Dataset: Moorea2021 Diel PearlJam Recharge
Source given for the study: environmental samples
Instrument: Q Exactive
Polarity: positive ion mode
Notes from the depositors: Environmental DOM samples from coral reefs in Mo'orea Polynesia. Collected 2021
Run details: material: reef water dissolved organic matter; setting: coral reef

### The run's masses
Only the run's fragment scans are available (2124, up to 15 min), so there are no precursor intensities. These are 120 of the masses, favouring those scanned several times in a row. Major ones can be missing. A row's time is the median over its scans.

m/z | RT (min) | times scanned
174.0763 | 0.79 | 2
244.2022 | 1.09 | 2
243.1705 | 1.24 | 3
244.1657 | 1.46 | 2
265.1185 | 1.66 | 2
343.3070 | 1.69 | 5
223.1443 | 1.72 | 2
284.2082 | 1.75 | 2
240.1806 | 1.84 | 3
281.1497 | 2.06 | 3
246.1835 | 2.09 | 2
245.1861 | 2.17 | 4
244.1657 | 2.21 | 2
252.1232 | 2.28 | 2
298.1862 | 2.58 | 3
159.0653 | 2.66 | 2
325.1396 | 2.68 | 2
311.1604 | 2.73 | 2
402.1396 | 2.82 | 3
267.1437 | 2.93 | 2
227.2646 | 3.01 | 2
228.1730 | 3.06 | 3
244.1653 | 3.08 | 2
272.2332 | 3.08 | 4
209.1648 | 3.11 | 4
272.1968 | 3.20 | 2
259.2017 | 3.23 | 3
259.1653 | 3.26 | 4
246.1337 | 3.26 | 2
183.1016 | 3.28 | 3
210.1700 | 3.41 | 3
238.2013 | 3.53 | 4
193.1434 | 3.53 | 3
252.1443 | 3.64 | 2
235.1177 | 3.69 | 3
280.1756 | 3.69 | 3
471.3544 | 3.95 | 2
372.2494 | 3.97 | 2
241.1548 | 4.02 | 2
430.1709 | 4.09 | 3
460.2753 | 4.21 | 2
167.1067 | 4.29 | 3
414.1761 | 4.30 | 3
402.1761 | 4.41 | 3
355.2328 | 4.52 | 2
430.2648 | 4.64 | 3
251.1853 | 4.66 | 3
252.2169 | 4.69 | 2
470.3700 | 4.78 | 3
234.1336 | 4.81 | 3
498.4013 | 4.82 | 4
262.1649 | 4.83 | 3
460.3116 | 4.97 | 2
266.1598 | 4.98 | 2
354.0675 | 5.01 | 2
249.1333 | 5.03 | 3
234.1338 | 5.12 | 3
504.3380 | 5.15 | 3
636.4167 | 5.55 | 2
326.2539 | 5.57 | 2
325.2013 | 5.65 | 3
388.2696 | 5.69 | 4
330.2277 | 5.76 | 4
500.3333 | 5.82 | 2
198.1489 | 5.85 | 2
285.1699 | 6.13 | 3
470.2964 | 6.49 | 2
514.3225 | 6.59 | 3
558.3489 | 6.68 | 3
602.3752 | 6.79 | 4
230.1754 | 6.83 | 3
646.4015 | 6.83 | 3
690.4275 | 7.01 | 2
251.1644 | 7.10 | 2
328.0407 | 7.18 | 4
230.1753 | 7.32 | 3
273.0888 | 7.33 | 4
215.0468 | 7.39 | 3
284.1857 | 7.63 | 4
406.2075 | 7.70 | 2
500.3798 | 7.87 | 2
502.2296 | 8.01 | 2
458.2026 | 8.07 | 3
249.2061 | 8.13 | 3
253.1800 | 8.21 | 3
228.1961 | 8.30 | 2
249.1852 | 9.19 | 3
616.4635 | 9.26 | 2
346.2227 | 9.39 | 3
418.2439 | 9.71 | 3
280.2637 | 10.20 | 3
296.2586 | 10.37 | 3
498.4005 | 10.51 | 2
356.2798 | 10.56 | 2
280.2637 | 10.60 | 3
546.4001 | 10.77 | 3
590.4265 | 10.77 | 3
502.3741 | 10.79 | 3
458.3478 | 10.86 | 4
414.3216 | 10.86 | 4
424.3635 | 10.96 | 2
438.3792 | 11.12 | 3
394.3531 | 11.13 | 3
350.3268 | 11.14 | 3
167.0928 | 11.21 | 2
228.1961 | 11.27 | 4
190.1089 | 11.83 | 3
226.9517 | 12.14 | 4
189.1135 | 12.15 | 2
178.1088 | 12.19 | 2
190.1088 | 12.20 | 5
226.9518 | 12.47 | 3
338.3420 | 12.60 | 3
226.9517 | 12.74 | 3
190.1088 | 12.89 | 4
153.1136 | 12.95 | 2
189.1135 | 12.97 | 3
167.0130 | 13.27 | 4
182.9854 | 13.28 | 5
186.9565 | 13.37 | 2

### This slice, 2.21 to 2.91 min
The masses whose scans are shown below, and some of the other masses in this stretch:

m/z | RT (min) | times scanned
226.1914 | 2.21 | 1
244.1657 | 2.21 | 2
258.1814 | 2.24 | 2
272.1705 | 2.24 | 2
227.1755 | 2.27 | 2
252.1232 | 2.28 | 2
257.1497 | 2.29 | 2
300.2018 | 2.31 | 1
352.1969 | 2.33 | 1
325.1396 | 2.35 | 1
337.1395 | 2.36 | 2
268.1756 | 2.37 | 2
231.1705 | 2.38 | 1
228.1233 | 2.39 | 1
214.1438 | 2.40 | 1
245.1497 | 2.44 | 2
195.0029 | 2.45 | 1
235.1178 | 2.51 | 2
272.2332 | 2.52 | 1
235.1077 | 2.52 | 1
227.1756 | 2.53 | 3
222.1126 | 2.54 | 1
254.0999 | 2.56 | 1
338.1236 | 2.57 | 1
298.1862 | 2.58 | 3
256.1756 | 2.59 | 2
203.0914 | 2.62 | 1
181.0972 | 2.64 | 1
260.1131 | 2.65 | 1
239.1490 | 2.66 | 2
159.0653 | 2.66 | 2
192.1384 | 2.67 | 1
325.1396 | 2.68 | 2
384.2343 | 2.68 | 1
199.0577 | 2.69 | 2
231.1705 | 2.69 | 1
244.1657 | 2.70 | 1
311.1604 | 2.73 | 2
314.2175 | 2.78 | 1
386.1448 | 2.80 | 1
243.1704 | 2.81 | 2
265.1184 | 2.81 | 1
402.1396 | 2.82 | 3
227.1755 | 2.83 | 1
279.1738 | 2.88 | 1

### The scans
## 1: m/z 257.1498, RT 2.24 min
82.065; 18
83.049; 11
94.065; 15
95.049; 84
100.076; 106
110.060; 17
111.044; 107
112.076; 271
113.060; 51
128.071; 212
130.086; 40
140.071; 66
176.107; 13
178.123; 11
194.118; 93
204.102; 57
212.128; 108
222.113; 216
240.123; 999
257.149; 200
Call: Composition C12H21N2O4+; not identified further. Estimated probability 0.99.
Annotated peaks:
m/z 95.049 C6H7O+
m/z 100.076 C5H10NO+
m/z 111.044 C6H7O2+
m/z 112.076 C6H10NO+
m/z 113.060 C6H9O2+
m/z 128.071 C6H10NO2+
m/z 130.086 C6H12NO2+
m/z 140.071 C7H10NO2+
m/z 194.118 C11H16NO2+ (CH5NO2 lost)
m/z 204.102 C12H14NO2+ (2 H2O + NH3 lost)
m/z 212.128 C11H18NO3+ (CH3NO lost)
m/z 222.113 C12H16NO3+ (H2O + NH3 lost)
m/z 240.123 C12H18NO4+ (NH3 lost)
m/z 257.149 C12H21N2O4+ (precursor)

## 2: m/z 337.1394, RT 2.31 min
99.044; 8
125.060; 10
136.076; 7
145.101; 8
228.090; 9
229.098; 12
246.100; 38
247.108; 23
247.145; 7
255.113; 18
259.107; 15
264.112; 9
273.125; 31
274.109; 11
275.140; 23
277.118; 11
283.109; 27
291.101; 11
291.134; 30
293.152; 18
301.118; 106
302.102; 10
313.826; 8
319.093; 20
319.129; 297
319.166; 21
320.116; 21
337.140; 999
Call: C16H21N2O6+; most likely C16H20N2O6 as [M+H]+. No structure assigned. Estimated probability 0.77.
Annotated peaks:
m/z 246.100 C13H14N2O3+•
m/z 247.108 C13H15N2O3+ (C3H6O3 lost)
m/z 255.113 C15H15N2O2+
m/z 259.107 C14H15N2O3+ (C2H6O3 lost)
m/z 275.140 C15H19N2O3+ (CH2O3 lost)
m/z 283.109 C16H15N2O3+ (3 H2O lost)
m/z 291.134 C15H19N2O4+ (CH2O2 lost)
m/z 301.118 C16H17N2O4+ (2 H2O lost)
m/z 319.129 C16H19N2O5+ (H2O lost)
m/z 337.140 C16H21N2O6+ (precursor)

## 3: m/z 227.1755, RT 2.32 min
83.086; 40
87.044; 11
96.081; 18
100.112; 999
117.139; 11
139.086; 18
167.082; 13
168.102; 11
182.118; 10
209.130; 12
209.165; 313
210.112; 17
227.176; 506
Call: Composition C12H23N2O2+; not identified further. Estimated probability 1.00.
Annotated peaks:
m/z 100.112 C6H14N+
m/z 209.165 C12H21N2O+ (H2O lost)
m/z 227.176 C12H23N2O2+ (precursor)

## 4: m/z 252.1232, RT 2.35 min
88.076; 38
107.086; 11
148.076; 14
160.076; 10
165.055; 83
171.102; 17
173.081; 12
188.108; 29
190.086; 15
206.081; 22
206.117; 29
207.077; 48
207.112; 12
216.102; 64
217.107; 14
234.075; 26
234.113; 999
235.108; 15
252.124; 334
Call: C13H18NO4+; most likely C13H17NO4 as [M+H]+. No structure assigned. Estimated probability 0.95.
Annotated peaks:
m/z 165.055 C9H9O3+ (C4H9NO lost)
m/z 216.102 C13H14NO2+ (2 H2O lost)
m/z 234.113 C13H16NO3+ (H2O lost)
m/z 252.124 C13H18NO4+ (precursor)

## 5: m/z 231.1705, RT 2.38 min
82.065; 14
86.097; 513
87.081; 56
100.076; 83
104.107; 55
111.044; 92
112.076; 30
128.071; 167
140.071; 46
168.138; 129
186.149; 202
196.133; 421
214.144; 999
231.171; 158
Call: C11H23N2O3+; most likely C11H22N2O3 as [M+H]+. No structure assigned. Estimated probability 0.73.
Ranked candidates for C11H22N2O3 [M+H]+:
NC(=O)CCCCC(=O)NCCCCCO (in silico), p=0.14
none of these, p=0.86
Annotated peaks:
m/z 86.097 C5H12N+
m/z 87.081 C5H11O+
m/z 100.076 C5H10NO+
m/z 104.107 C5H14NO+
m/z 111.044 C6H7O2+
m/z 128.071 C6H10NO2+
m/z 168.138 C10H18NO+ (CH5NO2 lost)
m/z 186.149 C10H20NO2+ (CH3NO lost)
m/z 196.133 C11H18NO2+ (H2O + NH3 lost)
m/z 214.144 C11H20NO3+ (NH3 lost)
m/z 231.171 C11H23N2O3+ (precursor)

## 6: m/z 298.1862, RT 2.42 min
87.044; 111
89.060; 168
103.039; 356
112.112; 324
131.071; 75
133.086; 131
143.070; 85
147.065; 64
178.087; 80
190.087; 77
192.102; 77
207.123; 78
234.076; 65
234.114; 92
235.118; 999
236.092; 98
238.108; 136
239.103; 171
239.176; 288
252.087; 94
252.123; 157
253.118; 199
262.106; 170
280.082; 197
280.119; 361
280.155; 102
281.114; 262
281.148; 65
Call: Composition C12H28NO7+; not identified further. Estimated probability 0.91.
Annotated peaks:
m/z 87.044 C4H7O2+
m/z 89.060 C4H9O2+
m/z 103.039 C4H7O3+
m/z 131.071 C6H11O3+
m/z 133.086 C6H13O3+
m/z 143.070 C7H11O3+
m/z 147.065 C6H11O4+
m/z 207.123 C9H19O5+ (C3H9NO2 lost)
m/z 235.118 C10H19O6+

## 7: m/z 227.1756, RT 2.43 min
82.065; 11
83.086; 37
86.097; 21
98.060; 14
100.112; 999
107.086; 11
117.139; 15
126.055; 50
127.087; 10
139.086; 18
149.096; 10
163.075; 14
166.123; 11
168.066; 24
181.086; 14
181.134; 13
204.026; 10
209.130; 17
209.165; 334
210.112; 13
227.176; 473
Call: Composition C12H23N2O2+; not identified further. Estimated probability 1.00.
Annotated peaks:
m/z 100.112 C6H14N+
m/z 126.055 C6H8NO2+
m/z 209.165 C12H21N2O+ (H2O lost)
m/z 227.176 C12H23N2O2+ (precursor)

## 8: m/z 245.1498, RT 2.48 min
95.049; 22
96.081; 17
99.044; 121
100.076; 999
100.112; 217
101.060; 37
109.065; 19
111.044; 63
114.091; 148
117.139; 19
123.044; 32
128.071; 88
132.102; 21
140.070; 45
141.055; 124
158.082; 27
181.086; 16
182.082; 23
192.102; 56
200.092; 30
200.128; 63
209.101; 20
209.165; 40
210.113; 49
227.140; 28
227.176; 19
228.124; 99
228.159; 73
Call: Composition C11H21N2O4+; not identified further. Estimated probability 0.99.
Annotated peaks:
m/z 99.044 C5H7O2+
m/z 100.076 C5H10NO+
m/z 100.112 C6H14N+
m/z 111.044 C6H7O2+
m/z 114.091 C6H12NO+
m/z 128.071 C6H10NO2+
m/z 140.070 C7H10NO2+
m/z 141.055 C7H9O3+
m/z 192.102 C11H14NO2+ (2 H2O + NH3 lost)
m/z 200.128 C10H18NO3+ (CH3NO lost)
m/z 210.113 C11H16NO3+ (H2O + NH3 lost)
m/z 228.124 C11H18NO4+ (NH3 lost)

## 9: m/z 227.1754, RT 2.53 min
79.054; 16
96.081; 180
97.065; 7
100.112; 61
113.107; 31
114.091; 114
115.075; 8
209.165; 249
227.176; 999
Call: Composition C12H23N2O2+; not identified further. Estimated probability 0.99.
Annotated peaks:
m/z 79.054 C6H7+
m/z 96.081 C6H10N+
m/z 100.112 C6H14N+
m/z 113.107 C6H13N2+
m/z 114.091 C6H12NO+
m/z 209.165 C12H21N2O+ (H2O lost)
m/z 227.176 C12H23N2O2+ (precursor)

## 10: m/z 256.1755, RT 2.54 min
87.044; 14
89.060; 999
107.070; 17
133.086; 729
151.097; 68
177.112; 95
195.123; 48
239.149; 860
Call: [M+NH4]+ of C10H22O6: pentaethylene glycol, OCCOCCOCCOCCOCCO. Estimated probability 0.91.
Ranked candidates for C10H22O6 [M+NH4]+:
pentaethylene glycol, OCCOCCOCCOCCOCCO, p=0.91
none of these, p=0.09
Annotated peaks:
m/z 89.060 C4H9O2+ (piece *CCOCCO)
m/z 133.086 C6H13O3+ (piece *CCOCCOCCO)
m/z 151.097 C6H15O4+ (piece *OCCOCCOCCO)
m/z 177.112 C8H17O4+ (piece *CCOCCOCCOCCO)
m/z 195.123 C8H19O5+ (piece *OCCOCCOCCOCCO)
m/z 239.149 C10H23O6+ (NH3 lost)

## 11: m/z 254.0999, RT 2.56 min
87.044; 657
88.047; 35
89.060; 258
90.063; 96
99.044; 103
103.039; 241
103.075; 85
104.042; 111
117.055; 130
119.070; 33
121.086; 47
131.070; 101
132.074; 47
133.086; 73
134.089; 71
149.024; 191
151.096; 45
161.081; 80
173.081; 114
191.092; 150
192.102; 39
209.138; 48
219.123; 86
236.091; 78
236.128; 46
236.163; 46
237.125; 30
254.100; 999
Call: C10H17NNaO5+; most likely C10H17NO5 as [M+Na]+. No structure assigned. This ion alone may not settle the call. Estimated probability 0.89.
Annotated peaks:
m/z 87.044 C4H7O2+
m/z 89.060 C4H9O2+
m/z 99.044 C5H7O2+
m/z 103.039 C4H7O3+
m/z 103.075 C5H11O2+
m/z 117.055 C5H9O3+
m/z 119.070 C5H11O3+
m/z 121.086 C5H13O3+
m/z 131.070 C6H11O3+
m/z 133.086 C6H13O3+
m/z 149.024 C8H5O3+
m/z 151.096 C6H15O4+
m/z 161.081 C7H13O4+ (C3H4NNaO lost)
m/z 173.081 C8H13O4+ (C2H4NNaO lost)
m/z 191.092 C8H15O5+ (C2H2NNa lost)
m/z 236.091 C10H15NNaO4+ (H2O lost)
m/z 254.100 C10H17NNaO5+ (precursor)

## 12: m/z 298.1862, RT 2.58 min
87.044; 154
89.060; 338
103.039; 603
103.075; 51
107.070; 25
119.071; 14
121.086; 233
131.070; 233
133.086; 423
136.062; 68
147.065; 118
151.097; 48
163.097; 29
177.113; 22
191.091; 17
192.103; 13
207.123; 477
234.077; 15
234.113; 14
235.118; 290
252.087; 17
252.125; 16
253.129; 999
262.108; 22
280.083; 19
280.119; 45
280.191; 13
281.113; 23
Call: C12H28NO7+; most likely C12H24O7 as [M+NH4]+. No structure assigned. Estimated probability 0.97.
Ranked candidates for C12H24O7 [M+NH4]+:
CCOC(=O)COCCOCCOCCOCCO, p=0.48
none of these, p=0.52
Annotated peaks:
m/z 87.044 C4H7O2+
m/z 89.060 C4H9O2+
m/z 103.039 C4H7O3+
m/z 103.075 C5H11O2+
m/z 121.086 C5H13O3+
m/z 131.070 C6H11O3+
m/z 133.086 C6H13O3+
m/z 147.065 C6H11O4+
m/z 151.097 C6H15O4+
m/z 207.123 C9H19O5+ (C3H9NO2 lost)
m/z 235.118 C10H19O6+
m/z 253.129 C10H21O7+ (C2H7N lost)

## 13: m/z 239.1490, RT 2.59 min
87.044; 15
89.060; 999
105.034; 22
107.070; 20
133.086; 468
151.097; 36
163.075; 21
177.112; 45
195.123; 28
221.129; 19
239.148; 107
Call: Elutes with scan 10, and the two masses fit one molecule, C10H22O6, as [M+NH4]+ there and [M+H]+ here. The ion is then C10H23O6+.
Annotated peaks:
m/z 89.060 C4H9O2+
m/z 133.086 C6H13O3+
m/z 177.112 C8H17O4+ (C2H6O2 lost)
m/z 239.148 C10H23O6+ (precursor)

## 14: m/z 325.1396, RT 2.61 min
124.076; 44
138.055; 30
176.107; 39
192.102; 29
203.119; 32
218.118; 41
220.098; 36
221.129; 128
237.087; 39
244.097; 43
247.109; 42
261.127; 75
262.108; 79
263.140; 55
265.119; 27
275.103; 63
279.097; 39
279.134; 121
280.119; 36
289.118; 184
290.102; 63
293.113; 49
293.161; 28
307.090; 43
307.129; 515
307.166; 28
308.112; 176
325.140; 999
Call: Composition C15H21N2O6+; not identified further. Estimated probability 0.99.
Annotated peaks:
m/z 124.076 C7H10NO+
m/z 138.055 C7H8NO2+
m/z 176.107 C11H14NO+
m/z 192.102 C11H14NO2+
m/z 203.119 C12H15N2O+
m/z 218.118 C13H16NO2+
m/z 220.098 C12H14NO3+
m/z 221.129 C12H17N2O2+
m/z 237.087 C11H13N2O4+ (C4H8O2 lost)
m/z 244.097 C14H14NO3+
m/z 247.109 C13H15N2O3+ (C2H6O3 lost)
m/z 262.108 C14H16NO4+ (CH5NO2 lost)
m/z 263.140 C14H19N2O3+ (CH2O3 lost)
m/z 265.119 C13H17N2O4+ (C2H4O2 lost)
m/z 275.103 C14H15N2O4+
m/z 279.097 C13H15N2O5+ (C2H6O lost)
m/z 279.134 C14H19N2O4+ (CH2O2 lost)
m/z 280.119 C14H18NO5+ (CH3NO lost)
m/z 289.118 C15H17N2O4+ (2 H2O lost)
m/z 290.102 C15H16NO5+ (H2O + NH3 lost)
m/z 293.113 C14H17N2O5+ (CH4O lost)
m/z 307.129 C15H19N2O5+ (H2O lost)
m/z 308.112 C15H18NO6+ (NH3 lost)
m/z 325.140 C15H21N2O6+ (precursor)

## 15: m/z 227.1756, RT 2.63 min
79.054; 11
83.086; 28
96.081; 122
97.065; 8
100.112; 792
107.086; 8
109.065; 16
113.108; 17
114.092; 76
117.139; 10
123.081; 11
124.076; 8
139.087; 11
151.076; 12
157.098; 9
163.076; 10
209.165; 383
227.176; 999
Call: Composition C12H23N2O2+; not identified further. Estimated probability 1.00.
Annotated peaks:
m/z 96.081 C6H10N+
m/z 100.112 C6H14N+
m/z 114.092 C6H12NO+
m/z 209.165 C12H21N2O+ (H2O lost)
m/z 227.176 C12H23N2O2+ (precursor)

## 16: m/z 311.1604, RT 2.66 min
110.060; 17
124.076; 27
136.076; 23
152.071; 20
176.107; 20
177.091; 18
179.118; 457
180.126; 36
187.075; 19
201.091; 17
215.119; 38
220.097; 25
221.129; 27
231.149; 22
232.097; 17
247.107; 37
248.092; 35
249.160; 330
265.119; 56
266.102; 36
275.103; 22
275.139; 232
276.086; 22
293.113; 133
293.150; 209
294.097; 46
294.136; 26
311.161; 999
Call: Best ion formula, uncertain: C15H23N2O5+. Estimated probability 0.65.
Annotated peaks:
m/z 124.076 C7H10NO+
m/z 136.076 C8H10NO+
m/z 152.071 C8H10NO2+
m/z 176.107 C11H14NO+
m/z 179.118 C10H15N2O+
m/z 187.075 C12H11O2+
m/z 215.119 C13H15N2O+
m/z 220.097 C12H14NO3+ (C3H9NO2 lost)
m/z 221.129 C12H17N2O2+ (C3H6O3 lost)
m/z 231.149 C14H19N2O+ (CH4O4 lost)
m/z 247.107 C13H15N2O3+
m/z 248.092 C13H14NO4+
m/z 249.160 C14H21N2O2+ (CH2O3 lost)
m/z 265.119 C13H17N2O4+ (C2H6O lost)
m/z 266.102 C13H16NO5+ (C2H7N lost)
m/z 275.139 C15H19N2O3+ (2 H2O lost)
m/z 293.150 C15H21N2O4+ (H2O lost)
m/z 311.161 C15H23N2O5+ (precursor)

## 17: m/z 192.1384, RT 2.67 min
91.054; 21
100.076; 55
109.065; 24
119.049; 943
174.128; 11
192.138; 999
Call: Composition C12H18NO+; not identified further. Estimated probability 1.00.
Annotated peaks:
m/z 100.076 C5H10NO+ (C7H8 lost)
m/z 119.049 C8H7O+ (C4H11N lost)
m/z 192.138 C12H18NO+ (precursor)

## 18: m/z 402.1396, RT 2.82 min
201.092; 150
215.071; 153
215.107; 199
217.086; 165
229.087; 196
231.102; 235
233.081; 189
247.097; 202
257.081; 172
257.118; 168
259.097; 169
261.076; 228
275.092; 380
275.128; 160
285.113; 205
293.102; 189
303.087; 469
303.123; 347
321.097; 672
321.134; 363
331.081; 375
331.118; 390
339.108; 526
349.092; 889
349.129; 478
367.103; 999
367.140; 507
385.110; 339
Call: C17H24NO10+; most likely C17H20O10 as [M+NH4]+. No structure assigned. Estimated probability 0.98.
Annotated peaks:
m/z 201.092 C13H13O2+
m/z 215.071 C13H11O3+
m/z 215.107 C14H15O2+
m/z 217.086 C13H13O3+
m/z 229.087 C14H13O3+
m/z 231.102 C14H15O3+
m/z 233.081 C13H13O4+
m/z 247.097 C14H15O4+
m/z 257.081 C15H13O4+
m/z 257.118 C16H17O3+
m/z 259.097 C15H15O4+
m/z 261.076 C14H13O5+
m/z 275.092 C15H15O5+
m/z 275.128 C16H19O4+
m/z 293.102 C15H17O6+
m/z 303.087 C16H15O6+
m/z 321.097 C16H17O7+
m/z 331.081 C17H15O7+
m/z 339.108 C16H19O8+ (CH5NO2 lost)
m/z 349.092 C17H17O8+ (2 H2O + NH3 lost)
m/z 367.103 C17H19O9+ (H2O + NH3 lost)

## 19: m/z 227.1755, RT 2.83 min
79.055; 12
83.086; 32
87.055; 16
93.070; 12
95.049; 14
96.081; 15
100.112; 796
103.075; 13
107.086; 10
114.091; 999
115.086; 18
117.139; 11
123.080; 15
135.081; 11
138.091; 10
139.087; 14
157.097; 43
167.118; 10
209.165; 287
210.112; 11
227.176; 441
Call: Composition C12H23N2O2+; not identified further. Estimated probability 0.99.
Annotated peaks:
m/z 100.112 C6H14N+
m/z 114.091 C6H12NO+
m/z 157.097 C7H13N2O2+ (C5H10 lost)
m/z 209.165 C12H21N2O+ (H2O lost)
m/z 227.176 C12H23N2O2+ (precursor)

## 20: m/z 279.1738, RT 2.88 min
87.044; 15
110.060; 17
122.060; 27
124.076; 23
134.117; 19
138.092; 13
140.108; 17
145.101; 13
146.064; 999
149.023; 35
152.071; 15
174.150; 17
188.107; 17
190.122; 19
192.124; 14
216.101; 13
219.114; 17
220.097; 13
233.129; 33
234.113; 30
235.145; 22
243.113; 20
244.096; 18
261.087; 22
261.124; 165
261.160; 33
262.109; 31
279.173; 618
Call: Candidate ion formulas, none certain: C12H27N2O3S+, score 0.70. The first would be C12H26N2O3S as [M+H]+.

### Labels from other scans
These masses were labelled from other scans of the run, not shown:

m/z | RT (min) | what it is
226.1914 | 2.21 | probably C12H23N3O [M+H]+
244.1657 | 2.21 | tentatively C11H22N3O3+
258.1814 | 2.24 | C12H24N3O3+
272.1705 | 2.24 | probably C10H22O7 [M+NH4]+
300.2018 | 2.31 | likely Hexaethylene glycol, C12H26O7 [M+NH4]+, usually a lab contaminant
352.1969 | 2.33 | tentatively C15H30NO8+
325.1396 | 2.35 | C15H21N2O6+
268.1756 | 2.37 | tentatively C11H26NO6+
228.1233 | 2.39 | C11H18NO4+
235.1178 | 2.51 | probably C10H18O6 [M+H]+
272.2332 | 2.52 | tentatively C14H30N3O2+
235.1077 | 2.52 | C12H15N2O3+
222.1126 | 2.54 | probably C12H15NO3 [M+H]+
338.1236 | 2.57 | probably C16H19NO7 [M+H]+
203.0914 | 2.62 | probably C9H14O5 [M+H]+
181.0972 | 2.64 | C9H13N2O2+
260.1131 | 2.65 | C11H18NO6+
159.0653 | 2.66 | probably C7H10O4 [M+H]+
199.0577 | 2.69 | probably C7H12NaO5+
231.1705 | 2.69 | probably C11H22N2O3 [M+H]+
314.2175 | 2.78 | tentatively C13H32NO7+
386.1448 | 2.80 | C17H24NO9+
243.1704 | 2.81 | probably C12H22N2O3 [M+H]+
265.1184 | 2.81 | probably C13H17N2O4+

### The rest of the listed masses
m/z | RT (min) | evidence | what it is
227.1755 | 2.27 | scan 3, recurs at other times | C12H23N2O2+ (perhaps background, or a peak's tail)
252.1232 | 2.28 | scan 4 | probably C13H17NO4 [M+H]+
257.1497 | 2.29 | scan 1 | C12H21N2O4+
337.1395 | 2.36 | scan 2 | probably C16H20N2O6 [M+H]+
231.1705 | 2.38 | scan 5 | probably C11H22N2O3 [M+H]+
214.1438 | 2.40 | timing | probably [M+H-NH3]+ of the molecule that gives 231.1705 (C11H22N2O3)
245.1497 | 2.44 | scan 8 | C11H21N2O4+
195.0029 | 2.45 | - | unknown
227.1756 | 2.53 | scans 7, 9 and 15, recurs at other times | C12H23N2O2+ (perhaps background, or a peak's tail)
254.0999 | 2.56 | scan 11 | probably C10H17NO5 [M+Na]+
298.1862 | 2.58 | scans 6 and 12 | probably C12H24O7 [M+NH4]+
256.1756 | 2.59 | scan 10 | pentaethylene glycol, C10H22O6 [M+NH4]+, usually a lab contaminant
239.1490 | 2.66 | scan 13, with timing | probably [M+H]+ of the molecule that gives 256.1756 (pentaethylene glycol), usually a lab contaminant
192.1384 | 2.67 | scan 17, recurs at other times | C12H18NO+ (perhaps background, or a peak's tail)
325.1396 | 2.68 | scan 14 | C15H21N2O6+
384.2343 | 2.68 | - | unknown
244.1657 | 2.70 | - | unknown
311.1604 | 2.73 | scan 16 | tentatively C15H23N2O5+
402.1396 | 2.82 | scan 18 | probably C17H20O10 [M+NH4]+
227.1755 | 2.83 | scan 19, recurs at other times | C12H23N2O2+ (perhaps background, or a peak's tail)
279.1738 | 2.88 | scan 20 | unknown

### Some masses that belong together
- At 2.38 min, 2 masses probably come from one molecule, C11H22N2O3: 231.1705 [M+H]+ and 214.1438 [M+H-NH3]+.
- At 2.59 min, 2 masses probably come from one molecule, pentaethylene glycol (C10H22O6), usually a lab contaminant: 256.1756 [M+NH4]+ and 239.1490 [M+H]+.